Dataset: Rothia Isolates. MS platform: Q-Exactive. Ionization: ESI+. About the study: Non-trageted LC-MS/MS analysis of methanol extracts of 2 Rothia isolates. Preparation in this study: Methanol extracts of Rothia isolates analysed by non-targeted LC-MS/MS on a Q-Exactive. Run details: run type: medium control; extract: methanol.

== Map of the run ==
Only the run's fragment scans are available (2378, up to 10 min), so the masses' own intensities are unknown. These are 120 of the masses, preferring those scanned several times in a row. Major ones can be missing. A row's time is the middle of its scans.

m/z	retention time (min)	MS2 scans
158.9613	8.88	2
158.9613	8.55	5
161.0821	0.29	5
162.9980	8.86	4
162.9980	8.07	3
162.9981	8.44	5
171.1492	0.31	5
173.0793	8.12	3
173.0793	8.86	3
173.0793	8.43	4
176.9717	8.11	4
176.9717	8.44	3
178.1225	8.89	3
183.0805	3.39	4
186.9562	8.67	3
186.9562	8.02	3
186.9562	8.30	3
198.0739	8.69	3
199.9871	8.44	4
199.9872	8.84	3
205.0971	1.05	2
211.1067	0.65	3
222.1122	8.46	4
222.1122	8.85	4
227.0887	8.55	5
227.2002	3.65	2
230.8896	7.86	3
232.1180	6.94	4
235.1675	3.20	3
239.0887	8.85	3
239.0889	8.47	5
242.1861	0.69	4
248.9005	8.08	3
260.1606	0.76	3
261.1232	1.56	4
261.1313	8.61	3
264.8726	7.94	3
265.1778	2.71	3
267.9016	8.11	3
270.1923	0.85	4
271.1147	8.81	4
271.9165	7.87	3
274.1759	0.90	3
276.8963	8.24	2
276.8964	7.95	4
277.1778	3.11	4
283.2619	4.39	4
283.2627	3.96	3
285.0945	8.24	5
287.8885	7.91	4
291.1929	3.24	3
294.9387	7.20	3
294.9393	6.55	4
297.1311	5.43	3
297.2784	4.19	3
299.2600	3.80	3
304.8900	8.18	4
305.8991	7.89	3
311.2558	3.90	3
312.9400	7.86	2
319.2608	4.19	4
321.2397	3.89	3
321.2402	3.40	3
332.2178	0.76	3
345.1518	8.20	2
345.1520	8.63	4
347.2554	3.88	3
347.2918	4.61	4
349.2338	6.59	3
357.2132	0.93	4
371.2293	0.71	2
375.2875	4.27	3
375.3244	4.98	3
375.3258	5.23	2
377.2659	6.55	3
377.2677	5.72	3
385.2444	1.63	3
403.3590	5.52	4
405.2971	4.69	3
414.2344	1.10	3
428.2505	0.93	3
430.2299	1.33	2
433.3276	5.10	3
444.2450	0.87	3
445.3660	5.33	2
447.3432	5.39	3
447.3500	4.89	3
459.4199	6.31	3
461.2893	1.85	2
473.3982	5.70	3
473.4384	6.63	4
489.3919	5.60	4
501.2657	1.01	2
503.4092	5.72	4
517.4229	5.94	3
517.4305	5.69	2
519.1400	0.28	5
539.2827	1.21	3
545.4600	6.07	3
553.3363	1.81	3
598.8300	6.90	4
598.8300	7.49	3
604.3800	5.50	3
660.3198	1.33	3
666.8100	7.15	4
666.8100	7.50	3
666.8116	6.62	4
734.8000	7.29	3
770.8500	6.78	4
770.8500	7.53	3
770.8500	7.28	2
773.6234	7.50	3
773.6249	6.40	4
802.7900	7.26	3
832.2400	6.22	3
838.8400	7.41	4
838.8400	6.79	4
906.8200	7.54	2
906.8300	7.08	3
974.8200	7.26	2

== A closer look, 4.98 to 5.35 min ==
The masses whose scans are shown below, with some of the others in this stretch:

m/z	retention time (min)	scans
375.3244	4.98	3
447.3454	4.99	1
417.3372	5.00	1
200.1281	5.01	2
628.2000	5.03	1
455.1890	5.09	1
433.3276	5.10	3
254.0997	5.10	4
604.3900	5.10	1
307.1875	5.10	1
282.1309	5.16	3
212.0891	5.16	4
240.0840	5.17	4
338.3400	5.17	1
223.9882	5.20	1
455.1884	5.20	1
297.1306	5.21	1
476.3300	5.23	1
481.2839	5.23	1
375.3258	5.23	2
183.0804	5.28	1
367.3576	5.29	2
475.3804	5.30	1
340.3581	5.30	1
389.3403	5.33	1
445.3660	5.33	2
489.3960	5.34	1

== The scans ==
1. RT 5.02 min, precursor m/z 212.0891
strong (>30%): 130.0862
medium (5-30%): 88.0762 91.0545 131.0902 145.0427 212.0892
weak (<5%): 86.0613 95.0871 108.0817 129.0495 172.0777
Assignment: C8H15NNaO4+; most likely C8H15NO4 as [M+Na]+. No structure assigned. This ion alone may not settle the call.
Assigned peaks: 212.0892 C8H15NNaO4+ (precursor) | 130.0862 C6H12NO2+ loss of C2H3NaO2 | 91.0545 C7H7+ | 88.0762 C4H10NO+

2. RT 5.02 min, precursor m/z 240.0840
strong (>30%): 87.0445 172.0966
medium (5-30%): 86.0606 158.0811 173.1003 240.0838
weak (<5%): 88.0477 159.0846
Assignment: Small ions: 172.0966 C8H14NO3+, 158.0811 C7H12NO3+, 87.0445 C4H7O2+, 86.0606 C4H8NO+. Ranked ion formulas (unconfirmed): C9H15NNaO5+, score 0.30.

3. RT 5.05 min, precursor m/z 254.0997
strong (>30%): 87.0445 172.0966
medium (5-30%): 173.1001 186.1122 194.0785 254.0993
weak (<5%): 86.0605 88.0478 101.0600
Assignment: Tentatively 2-[acetyl(2-acetyloxyethyl)amino]ethyl acetate, CC(=O)OCCN(CCOC(C)=O)C(C)=O (C10H17NO5, [M+Na]+).
Assigned peaks: 254.0993 C10H17NNaO5+ (precursor) | 194.0785 C8H13NNaO3+ loss of C2H4O2 | 186.1122 C9H16NO3+ loss of CHNaO2 | 172.0966 C8H14NO3+ loss of C2H3NaO2 | 101.0600 C5H9O2+ | 87.0445 C4H7O2+
Ranked candidates for C10H17NO5 [M+Na]+: 2-[acetyl(2-acetyloxyethyl)amino]ethyl acetate, CC(=O)OCCN(CCOC(C)=O)C(C)=O 65% | something else 35%

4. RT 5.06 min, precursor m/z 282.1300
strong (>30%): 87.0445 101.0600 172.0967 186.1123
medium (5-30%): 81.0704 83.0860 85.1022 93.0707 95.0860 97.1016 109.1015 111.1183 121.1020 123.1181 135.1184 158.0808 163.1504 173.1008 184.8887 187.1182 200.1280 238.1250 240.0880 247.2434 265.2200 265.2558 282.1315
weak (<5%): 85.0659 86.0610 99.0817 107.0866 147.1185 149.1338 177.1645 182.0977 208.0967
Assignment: Small ions: 172.0967 C8H14NO3+, 158.0808 C7H12NO3+, 109.1015 C8H13+, 101.0600 C5H9O2+, 97.1016 C7H13+, 95.0860 C7H11+, 87.0445 C4H7O2+, 83.0860 C6H11+, 81.0704 C6H9+.

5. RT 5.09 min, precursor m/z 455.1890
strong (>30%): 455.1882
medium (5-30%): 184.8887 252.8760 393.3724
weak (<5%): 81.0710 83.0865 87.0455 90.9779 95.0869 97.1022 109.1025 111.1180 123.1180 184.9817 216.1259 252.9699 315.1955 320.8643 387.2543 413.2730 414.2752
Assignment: Tentative composition C20H32NaO10+. This ion alone may not settle the call.

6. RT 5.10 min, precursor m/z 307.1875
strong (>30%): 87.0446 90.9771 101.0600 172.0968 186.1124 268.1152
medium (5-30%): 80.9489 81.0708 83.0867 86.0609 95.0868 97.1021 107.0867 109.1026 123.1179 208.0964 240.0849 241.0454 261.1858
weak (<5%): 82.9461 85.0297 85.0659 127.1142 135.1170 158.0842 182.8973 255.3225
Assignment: Small ions: 172.0968 C8H14NO3+, 101.0600 C5H9O2+, 87.0446 C4H7O2+.

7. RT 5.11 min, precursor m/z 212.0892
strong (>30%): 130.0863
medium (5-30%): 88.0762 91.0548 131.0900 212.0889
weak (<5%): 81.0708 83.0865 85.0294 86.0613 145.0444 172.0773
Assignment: C8H15NNaO4+; most likely C8H15NO4 as [M+Na]+. No structure assigned. Likely class: Carboxylic acids and derivatives. This ion alone may not settle the call.
Assigned peaks: 212.0889 C8H15NNaO4+ (precursor) | 130.0863 C6H12NO2+ loss of C2H3NaO2 | 91.0548 C7H7+ | 88.0762 C4H10NO+

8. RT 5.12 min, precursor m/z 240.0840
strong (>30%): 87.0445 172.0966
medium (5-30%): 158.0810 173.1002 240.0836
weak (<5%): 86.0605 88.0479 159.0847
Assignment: Small ions: 172.0966 C8H14NO3+, 158.0810 C7H12NO3+, 87.0445 C4H7O2+. Ranked ion formulas (unconfirmed): C9H15NNaO5+, score 0.31.

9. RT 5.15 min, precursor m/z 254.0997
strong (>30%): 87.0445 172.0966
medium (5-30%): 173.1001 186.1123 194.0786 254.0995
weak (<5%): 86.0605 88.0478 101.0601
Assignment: Tentatively 2-[acetyl(2-acetyloxyethyl)amino]ethyl acetate, CC(=O)OCCN(CCOC(C)=O)C(C)=O (C10H17NO5, [M+Na]+).
Assigned peaks: 254.0995 C10H17NNaO5+ (precursor) | 194.0786 C8H13NNaO3+ loss of C2H4O2 | 186.1123 C9H16NO3+ loss of CHNaO2 | 172.0966 C8H14NO3+ loss of C2H3NaO2 | 87.0445 C4H7O2+
Ranked candidates for C10H17NO5 [M+Na]+: 2-[acetyl(2-acetyloxyethyl)amino]ethyl acetate, CC(=O)OCCN(CCOC(C)=O)C(C)=O 65% | something else 35%

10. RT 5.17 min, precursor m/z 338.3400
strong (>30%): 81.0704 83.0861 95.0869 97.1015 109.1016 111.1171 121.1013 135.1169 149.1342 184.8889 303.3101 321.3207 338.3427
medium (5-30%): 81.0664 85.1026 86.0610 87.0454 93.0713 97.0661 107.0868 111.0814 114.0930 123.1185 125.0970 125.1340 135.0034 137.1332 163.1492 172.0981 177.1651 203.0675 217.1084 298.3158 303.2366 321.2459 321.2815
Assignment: Small ions: 135.1169 C10H15+, 121.1013 C9H13+, 111.1171 C8H15+, 109.1016 C8H13+, 97.1015 C7H13+, 83.0861 C6H11+, 81.0704 C6H9+.

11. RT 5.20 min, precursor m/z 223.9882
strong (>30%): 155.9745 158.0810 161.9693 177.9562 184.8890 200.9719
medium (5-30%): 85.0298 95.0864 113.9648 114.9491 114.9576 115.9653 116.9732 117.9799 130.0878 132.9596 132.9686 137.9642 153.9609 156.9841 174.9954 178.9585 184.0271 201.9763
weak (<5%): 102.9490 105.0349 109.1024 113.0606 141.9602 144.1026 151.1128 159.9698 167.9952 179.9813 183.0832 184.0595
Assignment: Likely inorganic or metal-containing ion.

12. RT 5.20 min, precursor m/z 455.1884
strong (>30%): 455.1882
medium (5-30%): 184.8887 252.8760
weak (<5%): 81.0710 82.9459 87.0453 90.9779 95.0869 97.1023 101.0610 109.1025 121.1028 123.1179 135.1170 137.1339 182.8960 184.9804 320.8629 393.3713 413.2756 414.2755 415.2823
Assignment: Tentative composition C20H32NaO10+. This ion alone may not settle the call.

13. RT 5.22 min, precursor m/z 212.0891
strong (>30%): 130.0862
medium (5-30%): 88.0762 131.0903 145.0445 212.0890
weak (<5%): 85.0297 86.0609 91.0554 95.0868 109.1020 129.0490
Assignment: C8H15NNaO4+; most likely C8H15NO4 as [M+Na]+. No structure assigned. Likely class: Carboxylic acids and derivatives. This ion alone may not settle the call.
Assigned peaks: 212.0890 C8H15NNaO4+ (precursor) | 130.0862 C6H12NO2+ loss of C2H3NaO2 | 88.0762 C4H10NO+

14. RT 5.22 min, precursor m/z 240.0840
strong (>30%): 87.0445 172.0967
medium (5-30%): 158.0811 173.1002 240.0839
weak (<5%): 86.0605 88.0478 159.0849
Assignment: Small ions: 172.0967 C8H14NO3+, 158.0811 C7H12NO3+, 87.0445 C4H7O2+. Ranked ion formulas (unconfirmed): C9H15NNaO5+, score 0.24.

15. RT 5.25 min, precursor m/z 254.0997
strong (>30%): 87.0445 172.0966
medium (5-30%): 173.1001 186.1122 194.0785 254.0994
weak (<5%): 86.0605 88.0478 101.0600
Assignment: Tentatively 2-[acetyl(2-acetyloxyethyl)amino]ethyl acetate, CC(=O)OCCN(CCOC(C)=O)C(C)=O (C10H17NO5, [M+Na]+).
Assigned peaks: 254.0994 C10H17NNaO5+ (precursor) | 194.0785 C8H13NNaO3+ loss of C2H4O2 | 186.1122 C9H16NO3+ loss of CHNaO2 | 172.0966 C8H14NO3+ loss of C2H3NaO2 | 87.0445 C4H7O2+
Ranked candidates for C10H17NO5 [M+Na]+: 2-[acetyl(2-acetyloxyethyl)amino]ethyl acetate, CC(=O)OCCN(CCOC(C)=O)C(C)=O 65% | something else 35%

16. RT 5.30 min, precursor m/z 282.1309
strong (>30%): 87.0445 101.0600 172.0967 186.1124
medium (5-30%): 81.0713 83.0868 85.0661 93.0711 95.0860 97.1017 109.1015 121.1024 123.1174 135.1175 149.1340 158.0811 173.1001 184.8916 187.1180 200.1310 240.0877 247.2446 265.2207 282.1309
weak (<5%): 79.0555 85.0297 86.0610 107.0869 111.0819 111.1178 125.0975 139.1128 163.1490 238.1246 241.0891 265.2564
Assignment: Small ions: 172.0967 C8H14NO3+, 158.0811 C7H12NO3+, 123.1174 C9H15+, 109.1015 C8H13+, 101.0600 C5H9O2+, 97.1017 C7H13+, 95.0860 C7H11+, 87.0445 C4H7O2+.

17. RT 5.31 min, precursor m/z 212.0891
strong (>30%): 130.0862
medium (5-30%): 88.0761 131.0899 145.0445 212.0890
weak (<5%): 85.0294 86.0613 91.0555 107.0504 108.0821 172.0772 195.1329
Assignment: C8H15NNaO4+; most likely C8H15NO4 as [M+Na]+. No structure assigned. This ion alone may not settle the call.
Assigned peaks: 212.0890 C8H15NNaO4+ (precursor) | 130.0862 C6H12NO2+ loss of C2H3NaO2 | 88.0761 C4H10NO+

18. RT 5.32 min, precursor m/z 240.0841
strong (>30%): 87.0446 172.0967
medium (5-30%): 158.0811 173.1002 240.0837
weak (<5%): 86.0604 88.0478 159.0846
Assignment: Small ions: 172.0967 C8H14NO3+, 158.0811 C7H12NO3+, 87.0446 C4H7O2+. Ranked ion formulas (unconfirmed): C9H15NNaO5+, score 0.32.

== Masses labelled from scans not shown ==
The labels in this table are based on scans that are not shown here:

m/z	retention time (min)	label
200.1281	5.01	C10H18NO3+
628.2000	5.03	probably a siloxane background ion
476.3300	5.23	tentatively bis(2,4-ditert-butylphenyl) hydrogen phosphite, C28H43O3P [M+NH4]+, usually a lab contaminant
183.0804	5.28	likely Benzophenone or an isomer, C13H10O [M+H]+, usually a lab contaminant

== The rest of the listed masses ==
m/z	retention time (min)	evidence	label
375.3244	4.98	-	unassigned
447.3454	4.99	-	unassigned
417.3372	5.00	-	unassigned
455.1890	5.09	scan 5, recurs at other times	tentatively C20H32NaO10+ (perhaps background, or a peak's tail)
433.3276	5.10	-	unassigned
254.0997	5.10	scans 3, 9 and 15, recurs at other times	tentatively 2-[acetyl(2-acetyloxyethyl)amino]ethyl acetate, C10H17NO5 [M+Na]+, usually a lab contaminant (perhaps background, or a peak's tail)
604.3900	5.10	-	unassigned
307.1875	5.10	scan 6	unassigned
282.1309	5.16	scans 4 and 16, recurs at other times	unassigned (perhaps background, or a peak's tail)
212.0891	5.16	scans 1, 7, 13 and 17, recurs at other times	probably C8H15NO4 [M+Na]+ (perhaps background, or a peak's tail)
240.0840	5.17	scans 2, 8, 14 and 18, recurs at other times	unassigned (perhaps background, or a peak's tail)
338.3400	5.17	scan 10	unassigned
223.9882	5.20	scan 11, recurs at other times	probably an inorganic or metal-containing ion (perhaps background, or a peak's tail)
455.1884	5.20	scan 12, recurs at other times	tentatively C20H32NaO10+ (perhaps background, or a peak's tail)
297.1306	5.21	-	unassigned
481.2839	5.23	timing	probably [M+Na]+ of the molecule that gives 476.3300 (C28H43O3P), usually a lab contaminant
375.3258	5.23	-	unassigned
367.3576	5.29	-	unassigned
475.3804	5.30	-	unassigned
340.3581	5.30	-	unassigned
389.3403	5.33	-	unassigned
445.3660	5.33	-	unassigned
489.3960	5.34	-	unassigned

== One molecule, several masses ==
- At 5.23 min, 2 masses probably come from one molecule, tentatively bis(2,4-ditert-butylphenyl) hydrogen phosphite (C28H43O3P), usually a lab contaminant: 476.3300 [M+NH4]+ and 481.2839 [M+Na]+.